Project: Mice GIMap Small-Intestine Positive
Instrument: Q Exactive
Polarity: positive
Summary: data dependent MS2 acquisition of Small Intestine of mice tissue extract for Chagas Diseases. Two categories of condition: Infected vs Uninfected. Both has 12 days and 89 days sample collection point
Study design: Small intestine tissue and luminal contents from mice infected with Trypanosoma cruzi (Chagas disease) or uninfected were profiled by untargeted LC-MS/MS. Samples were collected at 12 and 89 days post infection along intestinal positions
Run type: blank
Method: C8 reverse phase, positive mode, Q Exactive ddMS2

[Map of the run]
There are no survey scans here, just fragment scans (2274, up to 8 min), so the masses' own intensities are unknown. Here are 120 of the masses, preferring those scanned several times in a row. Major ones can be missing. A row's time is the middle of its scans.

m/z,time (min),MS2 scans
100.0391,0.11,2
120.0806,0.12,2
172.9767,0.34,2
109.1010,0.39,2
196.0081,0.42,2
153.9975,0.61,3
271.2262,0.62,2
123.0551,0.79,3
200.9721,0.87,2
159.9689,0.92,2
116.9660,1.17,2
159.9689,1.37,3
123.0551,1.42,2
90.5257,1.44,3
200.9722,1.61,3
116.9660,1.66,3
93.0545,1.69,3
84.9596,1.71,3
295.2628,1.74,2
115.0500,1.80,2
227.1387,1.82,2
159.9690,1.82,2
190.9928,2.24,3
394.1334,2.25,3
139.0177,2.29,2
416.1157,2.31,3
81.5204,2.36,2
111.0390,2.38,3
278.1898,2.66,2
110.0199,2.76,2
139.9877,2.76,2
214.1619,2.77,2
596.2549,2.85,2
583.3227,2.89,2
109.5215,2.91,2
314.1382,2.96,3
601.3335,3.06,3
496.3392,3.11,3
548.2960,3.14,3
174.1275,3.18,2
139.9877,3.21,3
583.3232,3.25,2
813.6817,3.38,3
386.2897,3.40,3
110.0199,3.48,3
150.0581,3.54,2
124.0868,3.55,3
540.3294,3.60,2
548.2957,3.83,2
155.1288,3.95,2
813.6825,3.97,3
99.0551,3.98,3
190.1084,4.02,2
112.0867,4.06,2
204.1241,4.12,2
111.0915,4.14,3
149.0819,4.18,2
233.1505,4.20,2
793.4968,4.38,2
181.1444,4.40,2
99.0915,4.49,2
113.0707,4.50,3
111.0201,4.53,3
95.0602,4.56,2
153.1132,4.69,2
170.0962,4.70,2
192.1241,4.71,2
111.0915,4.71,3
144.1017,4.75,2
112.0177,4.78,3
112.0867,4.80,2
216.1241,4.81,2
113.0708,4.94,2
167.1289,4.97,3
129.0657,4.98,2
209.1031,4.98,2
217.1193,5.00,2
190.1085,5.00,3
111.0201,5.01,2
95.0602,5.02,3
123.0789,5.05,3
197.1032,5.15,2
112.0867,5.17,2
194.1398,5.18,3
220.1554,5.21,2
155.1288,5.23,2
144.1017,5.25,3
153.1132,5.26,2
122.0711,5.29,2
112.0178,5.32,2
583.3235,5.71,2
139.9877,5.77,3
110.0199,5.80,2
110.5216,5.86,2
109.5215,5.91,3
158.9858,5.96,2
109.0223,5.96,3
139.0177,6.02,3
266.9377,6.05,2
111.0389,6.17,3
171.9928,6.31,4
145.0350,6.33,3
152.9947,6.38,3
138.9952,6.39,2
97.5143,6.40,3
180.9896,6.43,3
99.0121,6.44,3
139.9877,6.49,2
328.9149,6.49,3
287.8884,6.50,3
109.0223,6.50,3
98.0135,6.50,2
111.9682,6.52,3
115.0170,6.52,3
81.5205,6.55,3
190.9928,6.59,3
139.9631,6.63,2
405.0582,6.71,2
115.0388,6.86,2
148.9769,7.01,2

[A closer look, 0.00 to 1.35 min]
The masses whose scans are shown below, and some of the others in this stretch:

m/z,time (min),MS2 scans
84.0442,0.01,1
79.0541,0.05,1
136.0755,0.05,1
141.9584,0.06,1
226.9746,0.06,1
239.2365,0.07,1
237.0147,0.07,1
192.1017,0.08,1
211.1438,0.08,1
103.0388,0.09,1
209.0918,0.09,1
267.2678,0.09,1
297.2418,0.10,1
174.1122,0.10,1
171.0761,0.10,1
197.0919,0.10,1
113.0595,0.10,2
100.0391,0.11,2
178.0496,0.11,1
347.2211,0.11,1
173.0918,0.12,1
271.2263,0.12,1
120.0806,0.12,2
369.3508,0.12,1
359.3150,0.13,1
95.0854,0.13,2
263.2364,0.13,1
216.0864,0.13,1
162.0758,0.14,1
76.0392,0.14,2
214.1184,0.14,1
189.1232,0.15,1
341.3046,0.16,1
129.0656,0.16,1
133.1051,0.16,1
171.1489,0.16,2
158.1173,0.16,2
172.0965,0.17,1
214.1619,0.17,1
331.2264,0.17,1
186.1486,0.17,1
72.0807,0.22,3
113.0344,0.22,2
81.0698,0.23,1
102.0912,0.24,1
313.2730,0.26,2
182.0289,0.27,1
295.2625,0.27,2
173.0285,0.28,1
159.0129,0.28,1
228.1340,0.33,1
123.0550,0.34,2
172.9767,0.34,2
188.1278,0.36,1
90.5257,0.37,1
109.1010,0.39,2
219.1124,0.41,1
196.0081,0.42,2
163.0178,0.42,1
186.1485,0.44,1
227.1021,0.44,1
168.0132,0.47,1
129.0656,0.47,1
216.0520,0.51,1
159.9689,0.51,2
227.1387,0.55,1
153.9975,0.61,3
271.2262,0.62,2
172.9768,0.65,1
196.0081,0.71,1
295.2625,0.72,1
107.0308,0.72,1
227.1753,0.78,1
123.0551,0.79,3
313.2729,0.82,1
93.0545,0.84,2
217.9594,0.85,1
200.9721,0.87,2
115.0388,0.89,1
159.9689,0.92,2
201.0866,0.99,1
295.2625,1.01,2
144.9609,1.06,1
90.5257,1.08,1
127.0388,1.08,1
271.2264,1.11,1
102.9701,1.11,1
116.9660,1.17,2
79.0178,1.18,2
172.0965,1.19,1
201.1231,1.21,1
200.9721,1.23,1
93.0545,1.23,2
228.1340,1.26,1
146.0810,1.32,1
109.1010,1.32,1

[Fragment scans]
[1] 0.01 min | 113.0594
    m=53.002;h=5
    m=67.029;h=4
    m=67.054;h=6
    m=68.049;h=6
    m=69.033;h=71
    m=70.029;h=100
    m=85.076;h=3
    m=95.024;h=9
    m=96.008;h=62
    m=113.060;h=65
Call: Likely formula C6H8O2 ([M+H]+, ion C6H9O2+).

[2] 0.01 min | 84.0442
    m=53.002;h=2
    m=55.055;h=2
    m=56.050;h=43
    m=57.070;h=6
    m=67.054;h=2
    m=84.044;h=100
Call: Likely formula C4H5NO ([M+H]+, ion C4H6NO+). Confidence 0.80.

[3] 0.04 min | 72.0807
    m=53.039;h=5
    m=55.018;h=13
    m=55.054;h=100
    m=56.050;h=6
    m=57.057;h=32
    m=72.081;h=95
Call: Ion formula C4H10N+; adduct and structure open. Confidence 1.00.

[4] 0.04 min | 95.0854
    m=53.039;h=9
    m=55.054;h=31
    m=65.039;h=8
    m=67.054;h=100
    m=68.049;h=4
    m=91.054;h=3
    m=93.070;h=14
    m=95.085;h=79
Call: Ion formula C7H11+; adduct and structure open. Confidence 1.00.

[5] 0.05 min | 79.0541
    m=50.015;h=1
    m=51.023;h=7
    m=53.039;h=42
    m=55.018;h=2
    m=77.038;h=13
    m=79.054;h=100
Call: Ion formula C6H7+; adduct and structure open. Possibly formed in the source. Confidence 1.00.

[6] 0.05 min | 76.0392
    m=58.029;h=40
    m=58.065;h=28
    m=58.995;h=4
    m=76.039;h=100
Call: Likely formula C2H5NO2 ([M+H]+, ion C2H6NO2+). Confidence 0.99. Likely class: Carboxylic acids and derivatives.
Candidates for C2H5NO2 [M+H]+, with the chance of each:
- Glycine, NCC(=O)O, p=0.44
- 2-hydroxyacetamide, NC(=O)CO, p=0.03
- other, p=0.53

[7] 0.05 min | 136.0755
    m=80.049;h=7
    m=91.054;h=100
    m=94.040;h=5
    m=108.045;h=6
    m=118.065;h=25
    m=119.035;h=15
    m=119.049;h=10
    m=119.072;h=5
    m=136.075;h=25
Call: Fragments: 119.049 C8H7O+, 118.065 C8H8N+, 91.054 C7H7+, 80.049 C5H6N+. Ion formula C8H10NO+; adduct and structure open. Confidence 1.00. Likely class: Benzene and substituted derivatives.

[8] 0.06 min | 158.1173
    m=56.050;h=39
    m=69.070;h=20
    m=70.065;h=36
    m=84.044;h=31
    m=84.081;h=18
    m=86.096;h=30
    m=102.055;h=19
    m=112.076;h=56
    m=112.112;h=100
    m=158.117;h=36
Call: Ion formula C8H16NO2+; adduct and structure open. Confidence 1.00.

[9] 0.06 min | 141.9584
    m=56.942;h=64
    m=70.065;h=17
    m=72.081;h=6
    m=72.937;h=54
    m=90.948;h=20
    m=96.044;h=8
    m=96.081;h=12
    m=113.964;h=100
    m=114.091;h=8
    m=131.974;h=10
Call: Reads as inorganic or metal-containing ion. Confidence 0.80.

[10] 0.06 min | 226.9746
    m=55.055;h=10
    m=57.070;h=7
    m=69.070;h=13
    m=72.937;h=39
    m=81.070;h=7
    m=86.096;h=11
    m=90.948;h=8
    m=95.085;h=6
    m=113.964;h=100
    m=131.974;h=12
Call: Probably not a sample metabolite as such: iron adduct ion, FeC6H7N2O4+. Confidence 0.51.

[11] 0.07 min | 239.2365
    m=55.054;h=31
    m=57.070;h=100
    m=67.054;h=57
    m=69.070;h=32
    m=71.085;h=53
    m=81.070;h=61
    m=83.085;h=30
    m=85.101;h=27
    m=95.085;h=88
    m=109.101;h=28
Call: Ion formula C16H31O+; adduct and structure open. Confidence 1.00. Likely class: Fatty Acyls.

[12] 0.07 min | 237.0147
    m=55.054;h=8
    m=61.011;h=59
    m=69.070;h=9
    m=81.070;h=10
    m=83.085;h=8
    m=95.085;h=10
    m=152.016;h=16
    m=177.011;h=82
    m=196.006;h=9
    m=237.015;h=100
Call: Assigned ions: 177.011 C8H5N2OS+, 152.016 C7H6NOS+, 61.011 C2H5S+. Tentatively 2-(4,5-dihydro-1,3-thiazol-2-yl)-1,3-benzothiazol-6-ol, Oc1ccc2nc(C3=NCCS3)sc2c1 (C10H8N2OS2, [M+H]+). Confidence 0.51. Likely class: Benzothiazoles.
Candidates for C10H8N2OS2 [M+H]+, with the chance of each:
- 2-(4,5-dihydro-1,3-thiazol-2-yl)-1,3-benzothiazol-6-ol, Oc1ccc2nc(C3=NCCS3)sc2c1, p=0.51
- 2-(4,5-dihydro-1,3-thiazol-2-yl)-1,2-benzothiazol-3-one, O=c1c2ccccc2sn1C1=NCCS1, p=0.04
- 2-(4,5-dihydro-1,3-thiazol-2-yl)-1,3-benzothiazol-4-ol, Oc1cccc2sc(C3=NCCS3)nc12, p=0.04
- other, p=0.41

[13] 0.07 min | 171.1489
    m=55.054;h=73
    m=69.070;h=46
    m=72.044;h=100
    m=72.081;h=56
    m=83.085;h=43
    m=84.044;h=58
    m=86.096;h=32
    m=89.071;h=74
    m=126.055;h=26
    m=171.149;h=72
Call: Likely formula C9H18N2O ([M+H]+, ion C9H19N2O+). Confidence 0.78.

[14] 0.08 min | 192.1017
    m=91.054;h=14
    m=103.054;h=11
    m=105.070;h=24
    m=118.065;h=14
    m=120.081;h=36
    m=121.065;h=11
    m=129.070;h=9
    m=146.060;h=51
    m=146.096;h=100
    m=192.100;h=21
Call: Peaks explained: 146.096 C10H12N+, 146.060 C9H8NO+. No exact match. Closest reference: 2-Hydroxy-N-phenylpropanamide, CC(O)C(=O)Nc1ccccc1 ([M+H]+ 166.0863), shifted by +26.0157 (+C2H2). That gives C11H13NO2 ([M+H]+). The link is tentative.

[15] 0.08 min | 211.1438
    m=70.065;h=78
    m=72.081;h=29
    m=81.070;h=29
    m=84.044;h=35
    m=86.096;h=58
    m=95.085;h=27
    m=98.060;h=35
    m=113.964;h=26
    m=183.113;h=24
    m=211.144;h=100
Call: Likely formula C11H18N2O2 ([M+H]+, ion C11H19N2O2+). Confidence 0.86.
Candidates for C11H18N2O2 [M+H]+, with the chance of each:
- Cyclo(proline-leucine), CC(C)CC1NC(=O)C2CCCN2C1=O, p=0.48
- other, p=0.52

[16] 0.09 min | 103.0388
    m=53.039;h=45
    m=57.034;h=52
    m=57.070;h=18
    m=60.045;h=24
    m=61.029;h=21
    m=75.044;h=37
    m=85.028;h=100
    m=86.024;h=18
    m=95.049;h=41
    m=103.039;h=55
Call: Likely formula C4H6O3 ([M+H]+, ion C4H7O3+). Confidence 0.97.
Candidates for C4H6O3 [M+H]+, with the chance of each:
- 2-Oxobutyric acid, CCC(=O)C(=O)O, p=0.12
- 3-hydroxy-2-methoxyprop-2-enal, COC(C=O)=CO, p=0.10
- Methyl pyruvate, COC(=O)C(C)=O, p=0.05
- Acetoacetic acid, CC(=O)CC(=O)O, p=0.04
- other, p=0.69

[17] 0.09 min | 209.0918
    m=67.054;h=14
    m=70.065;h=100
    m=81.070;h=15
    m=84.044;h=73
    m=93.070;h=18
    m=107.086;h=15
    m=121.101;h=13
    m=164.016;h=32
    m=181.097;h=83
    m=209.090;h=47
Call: Fragment formulas: 181.097 C9H13N2O2+, 84.044 C4H6NO+, 70.065 C4H8N+. Ion formula probably C10H13N2O3+. Confidence 0.71.
Candidates, with the chance of each:
- Cyclo(Pro-Glu), O=C(O)CCC1NC(=O)C2CCCN2C1=O as [M+H-H2O]+, p=0.39
- 1,7-diazatricyclo[7.3.0.03,7]dodecane-2,6,8-trione, O=C1C2CCC(=O)N2C(=O)C2CCCN12 as [M+H]+, p=0.07
- PyroGlu-Pro, O=C1CCC(C(=O)N2CCCC2C(=O)O)N1 as [M+H-H2O]+, p=0.04
- other, p=0.50

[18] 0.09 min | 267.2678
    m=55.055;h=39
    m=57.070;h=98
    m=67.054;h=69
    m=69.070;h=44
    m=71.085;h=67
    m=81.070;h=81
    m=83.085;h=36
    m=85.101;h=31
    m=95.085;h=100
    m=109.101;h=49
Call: Formula only (level 4): ion C18H35O+; adduct uncertain.

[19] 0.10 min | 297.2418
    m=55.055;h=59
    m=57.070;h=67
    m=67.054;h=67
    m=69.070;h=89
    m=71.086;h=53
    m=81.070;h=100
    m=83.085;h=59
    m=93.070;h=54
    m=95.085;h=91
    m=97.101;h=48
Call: [M+H]+ of FA 18:2;O, C18H32O3; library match, given at the level the spectrum supports. (fatty acid)

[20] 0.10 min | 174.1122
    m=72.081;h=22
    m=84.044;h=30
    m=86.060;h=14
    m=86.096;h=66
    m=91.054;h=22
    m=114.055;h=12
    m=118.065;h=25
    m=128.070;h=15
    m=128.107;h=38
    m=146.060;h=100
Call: Fragment formulas: 128.107 C7H14NO+, 86.096 C5H12N+, 84.044 C4H6NO+, 72.081 C4H10N+. Likely formula C8H15NO3 ([M+H]+, ion C8H16NO3+). Confidence 0.90. Likely class: Carboxylic acids and derivatives.
Candidates for C8H15NO3 [M+H]+, with the chance of each:
- N-acetyl-l-leucine, CC(=O)NC(CC(C)C)C(=O)O, p=0.36
- N-Acetyl-allo-isoleucine, CCC(C)C(NC(C)=O)C(=O)O, p=0.07
- N-acetyl-d-norleucine, CCCCC(NC(C)=O)C(=O)O, p=0.04
- other, p=0.53

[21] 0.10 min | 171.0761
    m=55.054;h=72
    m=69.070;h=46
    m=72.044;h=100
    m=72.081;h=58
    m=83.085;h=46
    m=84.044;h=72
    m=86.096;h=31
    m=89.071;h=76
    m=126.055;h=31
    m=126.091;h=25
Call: Ion formula C7H11N2O3+; adduct and structure open. Confidence 1.00.
Candidates for C7H12N2O4 [M+H-H2O]+, with the chance of each:
- Aceglutamide, CC(=O)NC(CCC(N)=O)C(=O)O, p=0.15
- other, p=0.85

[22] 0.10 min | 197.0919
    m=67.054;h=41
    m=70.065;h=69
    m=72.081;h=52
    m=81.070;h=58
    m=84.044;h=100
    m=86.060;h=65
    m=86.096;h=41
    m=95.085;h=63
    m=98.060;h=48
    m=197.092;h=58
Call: Assigned ions: 84.044 C4H6NO+, 70.065 C4H8N+. Ion formula C9H13N2O3+; adduct and structure open. Confidence 0.97.

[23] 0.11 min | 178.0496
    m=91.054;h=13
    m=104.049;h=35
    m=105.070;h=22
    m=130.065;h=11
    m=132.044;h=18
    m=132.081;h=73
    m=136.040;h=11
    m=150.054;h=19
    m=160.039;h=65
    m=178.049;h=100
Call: Ion formula C9H8NO3+; adduct and structure open. Confidence 0.99.

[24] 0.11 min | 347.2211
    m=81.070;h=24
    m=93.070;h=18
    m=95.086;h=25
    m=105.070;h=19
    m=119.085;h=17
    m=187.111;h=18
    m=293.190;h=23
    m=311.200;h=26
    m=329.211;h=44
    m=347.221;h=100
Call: Ion formula C21H31O4+; adduct and structure open. Confidence 1.00. Likely class: Steroids and steroid derivatives.
Candidates for C21H30O4 [M+H]+, with the chance of each:
- CC(=O)C1CCC2C3=CC(=O)C4CC(O)CCC4(C)C3C(O)CC12C, p=0.08
- CC(=O)C1CCC2C3C(=O)C=C4CC(O)CCC4(C)C3C(O)CC12C, p=0.07
- CC(=O)C1CCC2C3=CC(=O)C4CC(O)C(O)CC4(C)C3CCC12C, p=0.04
- CC(=O)C1(O)CCC2C3C(=O)C=C4CC(O)CCC4(C)C3CCC21C, p=0.04
- other, p=0.77

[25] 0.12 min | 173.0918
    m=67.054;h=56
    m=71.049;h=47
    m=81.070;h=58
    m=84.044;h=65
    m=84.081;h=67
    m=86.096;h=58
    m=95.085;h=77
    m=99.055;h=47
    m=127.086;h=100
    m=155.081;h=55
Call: Ion formula C7H13N2O3+; adduct and structure open. Confidence 0.96.

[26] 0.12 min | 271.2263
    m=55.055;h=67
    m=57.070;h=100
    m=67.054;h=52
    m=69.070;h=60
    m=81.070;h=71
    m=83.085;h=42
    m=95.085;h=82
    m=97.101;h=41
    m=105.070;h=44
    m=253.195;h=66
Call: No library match. No confident formula. Low-mass fragments fit 95.085 C7H11+, 81.070 C6H9+, 69.070 C5H9+, 57.070 C4H9+, 55.055 C4H7+.

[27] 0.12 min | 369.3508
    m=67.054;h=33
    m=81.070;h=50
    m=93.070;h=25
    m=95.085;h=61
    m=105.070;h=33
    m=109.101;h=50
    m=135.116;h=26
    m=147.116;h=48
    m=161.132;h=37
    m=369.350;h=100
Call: Ion formula C27H45+; adduct and structure open. Confidence 1.00. Likely class: Steroids and steroid derivatives.

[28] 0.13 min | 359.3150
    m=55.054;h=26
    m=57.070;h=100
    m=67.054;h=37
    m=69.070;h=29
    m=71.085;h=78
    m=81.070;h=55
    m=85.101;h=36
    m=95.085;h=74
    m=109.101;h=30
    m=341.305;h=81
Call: Fragments: 341.305 C21H41O3+, 95.085 C7H11+, 71.085 C5H11+, 57.070 C4H9+. Likely formula C21H42O4 ([M+H]+, ion C21H43O4+). Confidence 0.98. Likely class: Glycerolipids.

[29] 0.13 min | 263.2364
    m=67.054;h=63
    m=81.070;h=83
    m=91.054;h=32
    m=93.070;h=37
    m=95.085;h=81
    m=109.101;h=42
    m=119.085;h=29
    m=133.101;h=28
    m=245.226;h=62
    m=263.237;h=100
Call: Ion formula C18H31O+; adduct and structure open. Confidence 1.00. Likely class: Fatty Acyls.

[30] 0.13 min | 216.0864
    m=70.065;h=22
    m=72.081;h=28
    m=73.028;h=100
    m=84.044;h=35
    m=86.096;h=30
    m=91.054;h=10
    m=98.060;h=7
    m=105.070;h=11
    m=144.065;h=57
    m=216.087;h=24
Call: Ion formula C9H14NO5+; adduct and structure open. Confidence 0.99.

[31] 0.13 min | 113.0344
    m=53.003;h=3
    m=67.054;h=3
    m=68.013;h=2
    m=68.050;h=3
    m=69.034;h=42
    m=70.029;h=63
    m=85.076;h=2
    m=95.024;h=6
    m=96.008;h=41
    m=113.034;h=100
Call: Ion formula C4H5N2O2+; adduct and structure open. Confidence 1.00. Likely class: Diazines.

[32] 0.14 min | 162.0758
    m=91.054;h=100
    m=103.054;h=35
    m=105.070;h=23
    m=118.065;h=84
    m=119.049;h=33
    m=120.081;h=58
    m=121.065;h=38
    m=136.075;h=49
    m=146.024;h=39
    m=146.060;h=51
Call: Ion formula C6H12NO4+; adduct and structure open. This scan alone may not settle the call. Some main peaks are unassigned, so the spectrum may be mixed.

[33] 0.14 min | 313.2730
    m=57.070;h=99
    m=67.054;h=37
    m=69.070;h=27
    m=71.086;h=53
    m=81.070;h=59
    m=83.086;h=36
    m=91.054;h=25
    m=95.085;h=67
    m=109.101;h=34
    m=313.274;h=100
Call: Fragments: 95.085 C7H11+, 81.070 C6H9+, 57.070 C4H9+. Ion formula C19H37O3+; adduct and structure open. Confidence 1.00. Likely class: Glycerolipids.

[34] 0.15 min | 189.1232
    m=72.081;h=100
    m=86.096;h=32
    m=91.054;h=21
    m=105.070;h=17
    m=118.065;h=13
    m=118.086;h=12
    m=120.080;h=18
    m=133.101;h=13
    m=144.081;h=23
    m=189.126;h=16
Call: Likely formula C8H16N2O3 ([M+H]+, ion C8H17N2O3+). Confidence 0.97.

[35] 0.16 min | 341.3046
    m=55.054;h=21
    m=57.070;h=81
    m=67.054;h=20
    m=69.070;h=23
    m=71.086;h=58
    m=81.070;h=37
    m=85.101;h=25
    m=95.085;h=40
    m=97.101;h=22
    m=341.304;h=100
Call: Elutes with scan 28, and together they fit one molecule, C21H42O4, as [M+H]+ there and [M+H-H2O]+ here. The ion is then C21H41O3+.

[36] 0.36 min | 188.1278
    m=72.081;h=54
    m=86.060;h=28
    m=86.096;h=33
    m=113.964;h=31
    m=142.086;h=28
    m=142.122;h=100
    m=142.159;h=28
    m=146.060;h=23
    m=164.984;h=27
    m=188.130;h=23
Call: Likely formula C9H17NO3 ([M+H]+, ion C9H18NO3+). Confidence 0.85. Likely class: Carboxylic acids and derivatives.

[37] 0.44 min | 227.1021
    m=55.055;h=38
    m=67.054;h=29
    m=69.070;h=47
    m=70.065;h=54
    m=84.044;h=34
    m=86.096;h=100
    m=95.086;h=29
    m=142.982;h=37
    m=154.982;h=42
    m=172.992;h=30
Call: Fragment formulas: 86.096 C5H12N+, 70.065 C4H8N+, 69.070 C5H9+, 55.055 C4H7+. Ion formula probably C10H15N2O4+. Confidence 0.69.

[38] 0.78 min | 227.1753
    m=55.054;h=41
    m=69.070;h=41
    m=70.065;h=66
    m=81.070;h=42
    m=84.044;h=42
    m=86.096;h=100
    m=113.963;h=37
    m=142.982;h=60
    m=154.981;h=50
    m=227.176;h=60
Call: Ion formula probably C12H23N2O2+. Another ion of the same compound would help confirm this. Confidence 0.87.

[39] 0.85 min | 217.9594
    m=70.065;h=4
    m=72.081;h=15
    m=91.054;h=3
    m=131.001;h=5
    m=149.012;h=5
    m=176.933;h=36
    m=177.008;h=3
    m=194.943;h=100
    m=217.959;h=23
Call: Probably not a sample metabolite as such: salt cluster ion, C4H7NO3NaK2+. Confidence 0.97.

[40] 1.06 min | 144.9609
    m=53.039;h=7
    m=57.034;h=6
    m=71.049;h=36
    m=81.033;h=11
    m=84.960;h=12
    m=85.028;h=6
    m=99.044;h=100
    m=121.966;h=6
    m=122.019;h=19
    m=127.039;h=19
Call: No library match. No confident formula.

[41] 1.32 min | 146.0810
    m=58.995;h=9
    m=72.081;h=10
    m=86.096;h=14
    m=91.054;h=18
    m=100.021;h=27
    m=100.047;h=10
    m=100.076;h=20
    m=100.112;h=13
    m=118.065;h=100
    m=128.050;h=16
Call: Ion formula probably C6H12NO3+. Some main peaks are unassigned, so the spectrum may be mixed.

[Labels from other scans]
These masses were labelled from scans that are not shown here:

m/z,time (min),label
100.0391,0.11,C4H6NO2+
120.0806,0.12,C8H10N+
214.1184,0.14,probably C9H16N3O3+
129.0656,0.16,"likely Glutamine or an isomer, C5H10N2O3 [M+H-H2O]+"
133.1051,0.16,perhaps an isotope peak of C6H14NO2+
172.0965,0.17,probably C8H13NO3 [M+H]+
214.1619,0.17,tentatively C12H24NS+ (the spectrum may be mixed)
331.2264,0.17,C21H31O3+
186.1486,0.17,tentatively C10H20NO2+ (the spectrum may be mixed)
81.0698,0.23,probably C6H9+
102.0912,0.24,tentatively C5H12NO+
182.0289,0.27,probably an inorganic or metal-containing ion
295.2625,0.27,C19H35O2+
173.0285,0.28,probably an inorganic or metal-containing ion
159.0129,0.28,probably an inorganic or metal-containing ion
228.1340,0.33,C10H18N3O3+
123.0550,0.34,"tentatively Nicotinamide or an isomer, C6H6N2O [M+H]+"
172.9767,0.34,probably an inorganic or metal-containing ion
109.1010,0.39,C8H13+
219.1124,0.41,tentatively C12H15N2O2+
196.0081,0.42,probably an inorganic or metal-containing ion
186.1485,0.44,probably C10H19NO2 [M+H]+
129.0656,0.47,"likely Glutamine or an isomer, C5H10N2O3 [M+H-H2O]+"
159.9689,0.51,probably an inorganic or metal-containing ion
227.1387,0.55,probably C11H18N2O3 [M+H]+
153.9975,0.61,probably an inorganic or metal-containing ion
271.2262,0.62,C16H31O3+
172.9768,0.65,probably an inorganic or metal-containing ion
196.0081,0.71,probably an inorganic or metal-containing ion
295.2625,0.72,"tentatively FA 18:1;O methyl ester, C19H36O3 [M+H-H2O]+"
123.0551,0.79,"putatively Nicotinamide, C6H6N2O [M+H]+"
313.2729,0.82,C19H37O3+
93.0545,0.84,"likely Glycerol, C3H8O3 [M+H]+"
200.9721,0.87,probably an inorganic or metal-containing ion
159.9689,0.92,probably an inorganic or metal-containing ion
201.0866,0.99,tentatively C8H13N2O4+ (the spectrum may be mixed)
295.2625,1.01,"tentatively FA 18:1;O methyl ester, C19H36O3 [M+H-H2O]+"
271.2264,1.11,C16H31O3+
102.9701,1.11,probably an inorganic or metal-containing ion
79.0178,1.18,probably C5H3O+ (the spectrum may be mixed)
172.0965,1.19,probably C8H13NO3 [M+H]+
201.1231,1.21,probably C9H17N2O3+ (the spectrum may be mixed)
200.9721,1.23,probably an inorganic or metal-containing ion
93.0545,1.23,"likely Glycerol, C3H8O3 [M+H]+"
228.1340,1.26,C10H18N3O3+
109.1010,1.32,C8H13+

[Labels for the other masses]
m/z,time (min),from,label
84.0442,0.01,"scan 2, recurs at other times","probably C4H5NO [M+H]+ (perhaps background, or a peak's tail)"
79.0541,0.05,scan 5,C6H7+
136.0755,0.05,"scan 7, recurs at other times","C8H10NO+ (perhaps background, or a peak's tail)"
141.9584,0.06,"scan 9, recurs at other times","probably an inorganic or metal-containing ion (perhaps background, or a peak's tail)"
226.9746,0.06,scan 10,probably an iron adduct ion
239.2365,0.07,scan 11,C16H31O+
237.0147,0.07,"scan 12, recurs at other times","tentatively 2-(4,5-dihydro-1,3-thiazol-2-yl)-1,3-benzothiazol-6-ol, C10H8N2OS2 [M+H]+ (perhaps background, or a peak's tail)"
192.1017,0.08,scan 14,probably C11H13NO2 [M+H]+
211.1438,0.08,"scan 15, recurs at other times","probably C11H18N2O2 [M+H]+ (perhaps background, or a peak's tail)"
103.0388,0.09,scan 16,probably C4H6O3 [M+H]+
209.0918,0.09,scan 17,tentatively C10H13N2O3+
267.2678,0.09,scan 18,C18H35O+
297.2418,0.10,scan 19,"putatively FA 18:2;O, C18H32O3 [M+H]+"
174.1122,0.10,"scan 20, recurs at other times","probably C8H15NO3 [M+H]+ (perhaps background, or a peak's tail)"
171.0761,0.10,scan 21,C7H11N2O3+
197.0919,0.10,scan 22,C9H13N2O3+
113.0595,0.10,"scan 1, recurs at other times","probably C6H8O2 [M+H]+ (perhaps background, or a peak's tail)"
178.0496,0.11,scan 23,C9H8NO3+
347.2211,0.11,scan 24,C21H31O4+
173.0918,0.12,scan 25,C7H13N2O3+
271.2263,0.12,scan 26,unknown
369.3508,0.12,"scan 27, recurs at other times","C27H45+ (perhaps background, or a peak's tail)"
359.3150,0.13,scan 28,probably C21H42O4 [M+H]+
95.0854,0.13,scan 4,C7H11+
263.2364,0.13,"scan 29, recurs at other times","C18H31O+ (perhaps background, or a peak's tail)"
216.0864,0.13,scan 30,C9H14NO5+
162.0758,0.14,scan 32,probably C6H12NO4+ (the spectrum may be mixed)
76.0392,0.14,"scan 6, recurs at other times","probably C2H5NO2 [M+H]+ (perhaps background, or a peak's tail)"
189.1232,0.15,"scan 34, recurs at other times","probably C8H16N2O3 [M+H]+ (perhaps background, or a peak's tail)"
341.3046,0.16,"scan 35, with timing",probably [M+H-H2O]+ of the molecule that gives 359.3150 (C21H42O4)
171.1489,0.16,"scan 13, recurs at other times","probably C9H18N2O [M+H]+ (perhaps background, or a peak's tail)"
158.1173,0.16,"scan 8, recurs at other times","C8H16NO2+ (perhaps background, or a peak's tail)"
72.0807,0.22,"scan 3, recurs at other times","C4H10N+ (perhaps background, or a peak's tail)"
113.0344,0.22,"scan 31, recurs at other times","C4H5N2O2+ (perhaps background, or a peak's tail)"
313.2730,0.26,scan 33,C19H37O3+
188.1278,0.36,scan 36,probably C9H17NO3 [M+H]+
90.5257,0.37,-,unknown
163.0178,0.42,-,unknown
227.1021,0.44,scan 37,tentatively C10H15N2O4+
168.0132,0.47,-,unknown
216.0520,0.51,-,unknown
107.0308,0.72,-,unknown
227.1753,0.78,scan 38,tentatively C12H23N2O2+
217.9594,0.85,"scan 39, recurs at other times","probably a salt cluster ion (perhaps background, or a peak's tail)"
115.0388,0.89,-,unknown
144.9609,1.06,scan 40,unknown
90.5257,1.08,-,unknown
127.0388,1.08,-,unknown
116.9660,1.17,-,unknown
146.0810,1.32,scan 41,tentatively C6H12NO3+ (the spectrum may be mixed)

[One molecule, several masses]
- At 0.13 min, 2 masses probably come from one molecule, C21H42O4: 359.3150 [M+H]+ and 341.3046 [M+H-H2O]+.